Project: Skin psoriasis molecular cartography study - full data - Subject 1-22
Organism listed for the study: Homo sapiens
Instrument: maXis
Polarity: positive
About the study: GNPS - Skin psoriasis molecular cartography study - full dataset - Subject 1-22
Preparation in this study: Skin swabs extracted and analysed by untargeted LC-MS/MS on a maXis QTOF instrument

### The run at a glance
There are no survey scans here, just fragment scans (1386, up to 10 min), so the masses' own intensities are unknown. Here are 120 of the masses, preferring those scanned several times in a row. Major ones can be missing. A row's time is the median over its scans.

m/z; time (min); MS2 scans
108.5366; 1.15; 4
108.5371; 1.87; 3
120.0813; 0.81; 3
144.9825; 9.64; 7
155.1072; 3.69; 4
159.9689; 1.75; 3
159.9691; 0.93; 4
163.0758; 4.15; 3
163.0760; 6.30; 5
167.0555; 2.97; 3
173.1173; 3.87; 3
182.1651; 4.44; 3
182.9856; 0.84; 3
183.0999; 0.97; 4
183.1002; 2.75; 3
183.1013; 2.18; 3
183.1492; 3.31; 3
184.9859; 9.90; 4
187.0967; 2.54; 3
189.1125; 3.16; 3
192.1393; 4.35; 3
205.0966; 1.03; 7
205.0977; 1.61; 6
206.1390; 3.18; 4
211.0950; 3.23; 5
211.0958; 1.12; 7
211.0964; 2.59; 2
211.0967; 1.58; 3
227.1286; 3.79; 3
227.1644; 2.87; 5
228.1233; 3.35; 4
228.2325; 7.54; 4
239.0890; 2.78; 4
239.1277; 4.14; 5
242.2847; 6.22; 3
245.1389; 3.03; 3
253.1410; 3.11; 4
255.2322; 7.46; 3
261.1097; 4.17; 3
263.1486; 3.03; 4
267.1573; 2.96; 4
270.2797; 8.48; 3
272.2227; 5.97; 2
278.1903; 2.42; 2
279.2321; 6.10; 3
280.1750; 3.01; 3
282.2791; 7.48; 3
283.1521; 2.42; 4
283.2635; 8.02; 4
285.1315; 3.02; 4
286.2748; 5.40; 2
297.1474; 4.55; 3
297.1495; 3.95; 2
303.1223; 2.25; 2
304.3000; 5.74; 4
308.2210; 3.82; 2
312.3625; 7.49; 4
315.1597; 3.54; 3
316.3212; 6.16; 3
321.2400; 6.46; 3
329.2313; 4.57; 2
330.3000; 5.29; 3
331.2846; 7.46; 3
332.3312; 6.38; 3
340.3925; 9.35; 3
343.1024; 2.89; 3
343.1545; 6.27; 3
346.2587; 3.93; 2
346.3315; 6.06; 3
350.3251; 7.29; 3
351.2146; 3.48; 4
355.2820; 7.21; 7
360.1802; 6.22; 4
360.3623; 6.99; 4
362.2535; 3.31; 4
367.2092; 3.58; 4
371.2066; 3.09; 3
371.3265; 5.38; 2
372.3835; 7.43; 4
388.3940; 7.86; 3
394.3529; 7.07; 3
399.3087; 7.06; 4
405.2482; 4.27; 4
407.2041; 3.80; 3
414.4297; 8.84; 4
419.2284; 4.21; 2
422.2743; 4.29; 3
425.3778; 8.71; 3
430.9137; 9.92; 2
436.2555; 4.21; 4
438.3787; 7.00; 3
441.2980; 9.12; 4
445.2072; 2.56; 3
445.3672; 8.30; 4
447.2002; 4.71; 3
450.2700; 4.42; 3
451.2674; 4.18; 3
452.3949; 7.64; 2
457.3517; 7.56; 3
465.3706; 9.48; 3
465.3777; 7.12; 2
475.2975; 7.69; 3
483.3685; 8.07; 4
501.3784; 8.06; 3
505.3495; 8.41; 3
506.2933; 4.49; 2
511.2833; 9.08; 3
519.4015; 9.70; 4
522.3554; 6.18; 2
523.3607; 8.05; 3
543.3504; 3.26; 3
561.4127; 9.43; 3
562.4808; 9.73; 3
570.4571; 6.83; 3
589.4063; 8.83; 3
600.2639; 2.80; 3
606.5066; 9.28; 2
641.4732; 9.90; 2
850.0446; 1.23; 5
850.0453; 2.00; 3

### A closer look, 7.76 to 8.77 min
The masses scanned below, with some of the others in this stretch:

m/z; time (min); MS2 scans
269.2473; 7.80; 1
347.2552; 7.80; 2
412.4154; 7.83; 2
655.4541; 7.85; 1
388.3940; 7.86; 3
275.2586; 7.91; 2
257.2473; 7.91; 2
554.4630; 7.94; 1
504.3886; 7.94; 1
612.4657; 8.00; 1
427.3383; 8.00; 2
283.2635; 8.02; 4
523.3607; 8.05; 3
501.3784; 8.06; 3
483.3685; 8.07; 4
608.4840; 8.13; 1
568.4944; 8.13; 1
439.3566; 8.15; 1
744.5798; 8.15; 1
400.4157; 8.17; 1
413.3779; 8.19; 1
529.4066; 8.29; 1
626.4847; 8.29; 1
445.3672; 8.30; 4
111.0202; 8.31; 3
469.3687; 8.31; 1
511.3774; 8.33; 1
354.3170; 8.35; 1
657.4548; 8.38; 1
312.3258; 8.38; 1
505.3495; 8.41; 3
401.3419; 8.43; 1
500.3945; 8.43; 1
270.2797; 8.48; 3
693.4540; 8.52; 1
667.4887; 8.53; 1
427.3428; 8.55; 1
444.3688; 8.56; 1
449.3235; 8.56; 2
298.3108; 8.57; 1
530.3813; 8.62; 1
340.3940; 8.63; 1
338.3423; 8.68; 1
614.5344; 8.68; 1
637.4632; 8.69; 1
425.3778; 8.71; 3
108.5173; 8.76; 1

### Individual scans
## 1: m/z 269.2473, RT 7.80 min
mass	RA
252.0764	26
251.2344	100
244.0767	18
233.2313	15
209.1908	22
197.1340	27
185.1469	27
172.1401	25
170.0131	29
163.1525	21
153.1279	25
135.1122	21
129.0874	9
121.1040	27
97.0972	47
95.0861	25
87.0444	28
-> The ion is C17H33O2+. Some main peaks are unassigned, so the spectrum may be mixed.

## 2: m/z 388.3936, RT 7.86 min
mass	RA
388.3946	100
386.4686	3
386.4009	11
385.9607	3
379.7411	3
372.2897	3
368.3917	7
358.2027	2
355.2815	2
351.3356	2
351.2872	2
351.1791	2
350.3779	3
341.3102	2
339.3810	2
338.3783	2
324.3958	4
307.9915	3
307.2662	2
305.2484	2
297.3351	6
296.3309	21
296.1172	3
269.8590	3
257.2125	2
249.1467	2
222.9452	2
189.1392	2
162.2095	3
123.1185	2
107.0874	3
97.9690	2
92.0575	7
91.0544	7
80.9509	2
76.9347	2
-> Tentatively N-Benzyldimethylstearyl ammonium, CCCCCCCCCCCCCCCCCC[N+](C)(C)Cc1ccccc1 or a related isomer (C27H50N, [M]+).

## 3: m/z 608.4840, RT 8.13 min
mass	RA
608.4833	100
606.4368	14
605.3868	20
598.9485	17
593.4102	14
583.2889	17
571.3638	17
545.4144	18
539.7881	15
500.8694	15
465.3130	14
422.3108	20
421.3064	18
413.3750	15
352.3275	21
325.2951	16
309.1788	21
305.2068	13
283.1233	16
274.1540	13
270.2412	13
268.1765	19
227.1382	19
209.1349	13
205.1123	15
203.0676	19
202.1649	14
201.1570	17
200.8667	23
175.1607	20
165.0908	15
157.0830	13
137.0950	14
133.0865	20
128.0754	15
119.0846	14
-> The ion is C34H67NNaO6+. This ion alone may not settle the call. Some main peaks are unassigned, so the spectrum may be mixed.

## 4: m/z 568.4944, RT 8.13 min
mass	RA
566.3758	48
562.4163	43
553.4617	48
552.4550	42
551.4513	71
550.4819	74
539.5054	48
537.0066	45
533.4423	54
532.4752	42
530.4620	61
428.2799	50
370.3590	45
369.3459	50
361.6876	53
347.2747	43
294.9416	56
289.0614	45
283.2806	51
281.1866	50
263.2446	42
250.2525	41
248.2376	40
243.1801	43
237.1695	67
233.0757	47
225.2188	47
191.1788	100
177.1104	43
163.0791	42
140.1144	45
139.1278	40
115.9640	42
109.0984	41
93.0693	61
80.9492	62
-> Best ion formula, uncertain: C34H66NO5+. Some main peaks are unassigned, so the spectrum may be mixed.

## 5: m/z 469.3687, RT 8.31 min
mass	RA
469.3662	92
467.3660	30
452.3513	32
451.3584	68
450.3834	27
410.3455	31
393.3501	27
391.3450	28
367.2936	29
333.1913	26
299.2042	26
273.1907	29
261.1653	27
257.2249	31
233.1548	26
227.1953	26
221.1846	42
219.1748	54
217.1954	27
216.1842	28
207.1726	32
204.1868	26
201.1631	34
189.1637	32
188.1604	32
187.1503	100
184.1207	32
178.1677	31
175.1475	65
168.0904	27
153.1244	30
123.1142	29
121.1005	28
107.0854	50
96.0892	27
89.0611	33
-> Best ion formula, uncertain: C31H49O3+. Some main peaks are unassigned, so the spectrum may be mixed.

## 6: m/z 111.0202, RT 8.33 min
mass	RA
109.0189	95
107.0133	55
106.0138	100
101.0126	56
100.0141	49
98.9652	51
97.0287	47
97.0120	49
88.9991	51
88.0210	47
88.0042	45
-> Best ion formula, uncertain: C2H8O3P+. A better scan would help confirm this. Some main peaks are unassigned, so the spectrum may be mixed.

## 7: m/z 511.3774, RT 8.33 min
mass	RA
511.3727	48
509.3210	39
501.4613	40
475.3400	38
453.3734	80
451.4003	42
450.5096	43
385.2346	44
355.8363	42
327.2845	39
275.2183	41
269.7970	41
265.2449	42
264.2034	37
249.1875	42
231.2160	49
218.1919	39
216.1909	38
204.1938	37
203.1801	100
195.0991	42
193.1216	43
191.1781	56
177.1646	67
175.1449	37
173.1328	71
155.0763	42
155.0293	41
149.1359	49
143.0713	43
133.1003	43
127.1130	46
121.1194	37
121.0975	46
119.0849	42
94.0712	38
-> Best ion formula, uncertain: C33H51O4+. Some main peaks are unassigned, so the spectrum may be mixed.

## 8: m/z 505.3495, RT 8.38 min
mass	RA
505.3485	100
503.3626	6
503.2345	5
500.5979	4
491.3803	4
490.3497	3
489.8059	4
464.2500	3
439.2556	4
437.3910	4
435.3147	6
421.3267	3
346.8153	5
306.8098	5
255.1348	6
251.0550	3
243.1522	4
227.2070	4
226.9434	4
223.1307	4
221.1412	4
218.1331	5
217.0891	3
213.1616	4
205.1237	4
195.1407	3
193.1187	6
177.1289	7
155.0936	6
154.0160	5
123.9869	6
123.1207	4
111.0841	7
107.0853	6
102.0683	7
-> The ion is C28H50NaO6+. This ion alone may not settle the call.

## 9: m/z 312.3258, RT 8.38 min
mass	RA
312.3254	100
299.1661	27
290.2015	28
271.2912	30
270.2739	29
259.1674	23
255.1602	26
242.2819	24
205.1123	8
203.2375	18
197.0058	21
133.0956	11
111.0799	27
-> Best ion formula, uncertain: C20H42NO+. A better scan would help confirm this.

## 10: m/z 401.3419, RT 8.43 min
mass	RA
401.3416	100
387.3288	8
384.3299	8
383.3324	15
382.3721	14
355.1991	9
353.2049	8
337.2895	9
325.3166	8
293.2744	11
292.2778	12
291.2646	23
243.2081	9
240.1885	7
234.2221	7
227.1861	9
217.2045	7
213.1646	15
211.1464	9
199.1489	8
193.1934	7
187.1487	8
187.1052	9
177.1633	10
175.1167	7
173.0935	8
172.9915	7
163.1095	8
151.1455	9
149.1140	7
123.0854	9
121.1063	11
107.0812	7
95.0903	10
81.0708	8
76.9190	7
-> Best ion formula, uncertain: C27H45O2+.

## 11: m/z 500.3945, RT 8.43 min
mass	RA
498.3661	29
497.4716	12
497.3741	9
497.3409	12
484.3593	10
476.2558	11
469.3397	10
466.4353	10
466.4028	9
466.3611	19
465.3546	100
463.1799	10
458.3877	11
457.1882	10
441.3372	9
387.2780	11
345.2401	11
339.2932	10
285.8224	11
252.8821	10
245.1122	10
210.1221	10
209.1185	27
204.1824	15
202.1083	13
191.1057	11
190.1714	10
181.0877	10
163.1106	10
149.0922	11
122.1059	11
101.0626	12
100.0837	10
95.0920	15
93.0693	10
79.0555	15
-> Best ion formula, uncertain: C28H54NO6+.

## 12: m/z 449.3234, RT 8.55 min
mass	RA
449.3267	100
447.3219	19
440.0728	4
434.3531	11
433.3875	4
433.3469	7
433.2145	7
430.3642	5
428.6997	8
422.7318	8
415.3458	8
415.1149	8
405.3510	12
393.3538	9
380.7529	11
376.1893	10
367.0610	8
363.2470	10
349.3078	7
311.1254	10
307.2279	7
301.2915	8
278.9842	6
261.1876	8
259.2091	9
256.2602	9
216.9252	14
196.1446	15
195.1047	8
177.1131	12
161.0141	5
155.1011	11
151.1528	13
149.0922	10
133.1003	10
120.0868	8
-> The ion is C25H46NaO5+. This ion alone may not settle the call.

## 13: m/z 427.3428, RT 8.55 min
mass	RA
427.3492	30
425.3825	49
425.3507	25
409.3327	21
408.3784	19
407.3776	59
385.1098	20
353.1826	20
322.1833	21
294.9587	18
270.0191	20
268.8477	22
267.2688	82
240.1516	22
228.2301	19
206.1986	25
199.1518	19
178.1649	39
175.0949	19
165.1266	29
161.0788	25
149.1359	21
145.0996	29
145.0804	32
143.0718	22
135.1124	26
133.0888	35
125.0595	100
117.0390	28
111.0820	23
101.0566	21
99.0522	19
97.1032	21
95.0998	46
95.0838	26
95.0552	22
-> The ion is C25H47O5+. A better scan would help confirm this. Some main peaks are unassigned, so the spectrum may be mixed.

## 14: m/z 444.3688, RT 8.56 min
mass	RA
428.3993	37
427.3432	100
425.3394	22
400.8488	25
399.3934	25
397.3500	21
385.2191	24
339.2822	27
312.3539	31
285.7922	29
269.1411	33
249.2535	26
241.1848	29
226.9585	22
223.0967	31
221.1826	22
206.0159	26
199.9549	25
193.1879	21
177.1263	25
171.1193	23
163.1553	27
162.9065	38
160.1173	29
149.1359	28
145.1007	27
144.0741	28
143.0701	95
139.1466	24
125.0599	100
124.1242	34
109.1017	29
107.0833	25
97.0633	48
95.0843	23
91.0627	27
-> Best ion formula, uncertain: C25H50NO5+. Some main peaks are unassigned, so the spectrum may be mixed.

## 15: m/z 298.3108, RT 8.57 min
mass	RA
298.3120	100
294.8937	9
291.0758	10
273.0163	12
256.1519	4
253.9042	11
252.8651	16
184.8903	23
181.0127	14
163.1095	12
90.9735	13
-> Best ion formula, uncertain: C19H40NO+.

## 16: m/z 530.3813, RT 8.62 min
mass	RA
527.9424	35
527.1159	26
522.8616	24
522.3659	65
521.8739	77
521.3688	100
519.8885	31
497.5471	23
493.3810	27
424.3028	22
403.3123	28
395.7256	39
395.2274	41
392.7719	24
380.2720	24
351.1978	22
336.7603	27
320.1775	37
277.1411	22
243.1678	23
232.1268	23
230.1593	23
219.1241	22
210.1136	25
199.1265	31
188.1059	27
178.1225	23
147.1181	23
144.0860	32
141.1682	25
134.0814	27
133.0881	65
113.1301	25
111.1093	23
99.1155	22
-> Fragments with one fitting formula: 134.0814 C5H12NO3+, 99.1155 C7H15+.

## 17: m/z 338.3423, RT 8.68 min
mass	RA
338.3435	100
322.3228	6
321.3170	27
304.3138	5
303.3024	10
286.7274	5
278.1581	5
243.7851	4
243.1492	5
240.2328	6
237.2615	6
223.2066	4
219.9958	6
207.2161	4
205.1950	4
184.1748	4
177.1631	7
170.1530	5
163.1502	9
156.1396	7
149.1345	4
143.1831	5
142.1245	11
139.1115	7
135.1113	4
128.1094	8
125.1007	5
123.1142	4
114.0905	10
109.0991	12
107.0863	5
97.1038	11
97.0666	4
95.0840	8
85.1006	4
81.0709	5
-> Likely the lipid FA 22:1 amide (C22H43NO, [M+H]+).

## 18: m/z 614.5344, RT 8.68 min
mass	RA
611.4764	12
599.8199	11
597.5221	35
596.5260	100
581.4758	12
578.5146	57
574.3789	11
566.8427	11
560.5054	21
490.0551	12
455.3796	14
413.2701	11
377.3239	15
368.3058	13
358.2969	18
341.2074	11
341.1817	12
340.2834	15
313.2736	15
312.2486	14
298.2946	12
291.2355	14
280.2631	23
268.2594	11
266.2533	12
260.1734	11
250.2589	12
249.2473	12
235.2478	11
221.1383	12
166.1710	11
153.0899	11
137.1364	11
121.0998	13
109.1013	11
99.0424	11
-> The ion is C36H72NO6+.

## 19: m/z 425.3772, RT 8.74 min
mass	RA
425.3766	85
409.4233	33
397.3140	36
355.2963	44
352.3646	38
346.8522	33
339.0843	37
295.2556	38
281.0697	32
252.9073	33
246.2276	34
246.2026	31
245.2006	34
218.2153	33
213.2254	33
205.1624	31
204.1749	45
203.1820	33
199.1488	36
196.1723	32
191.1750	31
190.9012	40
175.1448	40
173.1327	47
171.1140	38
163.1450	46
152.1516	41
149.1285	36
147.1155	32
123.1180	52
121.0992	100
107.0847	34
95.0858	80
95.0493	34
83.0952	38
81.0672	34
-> Best ion formula, uncertain: C30H49O+. Some main peaks are unassigned, so the spectrum may be mixed.

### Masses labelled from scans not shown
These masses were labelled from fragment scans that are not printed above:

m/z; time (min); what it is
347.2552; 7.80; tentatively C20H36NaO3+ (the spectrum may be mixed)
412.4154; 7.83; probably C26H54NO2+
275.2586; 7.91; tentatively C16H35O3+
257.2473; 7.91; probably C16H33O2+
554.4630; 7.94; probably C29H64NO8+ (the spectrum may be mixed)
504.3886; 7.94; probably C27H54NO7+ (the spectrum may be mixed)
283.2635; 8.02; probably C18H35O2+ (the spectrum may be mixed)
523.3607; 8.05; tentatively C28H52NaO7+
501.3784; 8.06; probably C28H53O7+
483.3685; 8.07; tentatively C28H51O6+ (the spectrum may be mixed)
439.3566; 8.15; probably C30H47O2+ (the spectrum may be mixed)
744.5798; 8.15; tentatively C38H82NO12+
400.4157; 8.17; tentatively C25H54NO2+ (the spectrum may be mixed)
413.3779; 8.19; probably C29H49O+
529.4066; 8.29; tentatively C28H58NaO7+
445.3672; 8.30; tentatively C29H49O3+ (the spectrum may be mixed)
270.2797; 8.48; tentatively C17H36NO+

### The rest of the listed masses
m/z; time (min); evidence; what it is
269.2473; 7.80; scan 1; probably C17H33O2+ (the spectrum may be mixed)
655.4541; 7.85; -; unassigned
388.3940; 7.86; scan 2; tentatively N-Benzyldimethylstearyl ammonium or an isomer, C27H50N [M]+, usually a lab contaminant
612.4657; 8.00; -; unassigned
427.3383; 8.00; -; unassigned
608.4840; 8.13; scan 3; probably C34H67NNaO6+ (the spectrum may be mixed)
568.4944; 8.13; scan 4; tentatively C34H66NO5+ (the spectrum may be mixed)
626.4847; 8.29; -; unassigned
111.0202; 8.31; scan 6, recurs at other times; tentatively C2H8O3P+ (the spectrum may be mixed) (perhaps background, or a peak's tail)
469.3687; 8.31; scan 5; tentatively C31H49O3+ (the spectrum may be mixed)
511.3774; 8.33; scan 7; tentatively C33H51O4+ (the spectrum may be mixed)
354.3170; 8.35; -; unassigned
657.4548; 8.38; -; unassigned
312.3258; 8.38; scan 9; tentatively C20H42NO+
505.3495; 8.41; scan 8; probably C28H50NaO6+
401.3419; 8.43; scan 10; tentatively C27H45O2+
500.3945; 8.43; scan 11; tentatively C28H54NO6+
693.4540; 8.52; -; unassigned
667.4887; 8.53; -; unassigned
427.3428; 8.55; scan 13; probably C25H47O5+ (the spectrum may be mixed)
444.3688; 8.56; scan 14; tentatively C25H50NO5+ (the spectrum may be mixed)
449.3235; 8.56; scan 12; probably C25H46NaO5+
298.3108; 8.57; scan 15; tentatively C19H40NO+
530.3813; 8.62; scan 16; unassigned
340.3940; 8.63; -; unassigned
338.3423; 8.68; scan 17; likely FA 22:1 amide, C22H43NO [M+H]+, usually a lab contaminant
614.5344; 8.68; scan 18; probably C36H72NO6+
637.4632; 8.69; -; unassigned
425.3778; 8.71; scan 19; tentatively C30H49O+ (the spectrum may be mixed)
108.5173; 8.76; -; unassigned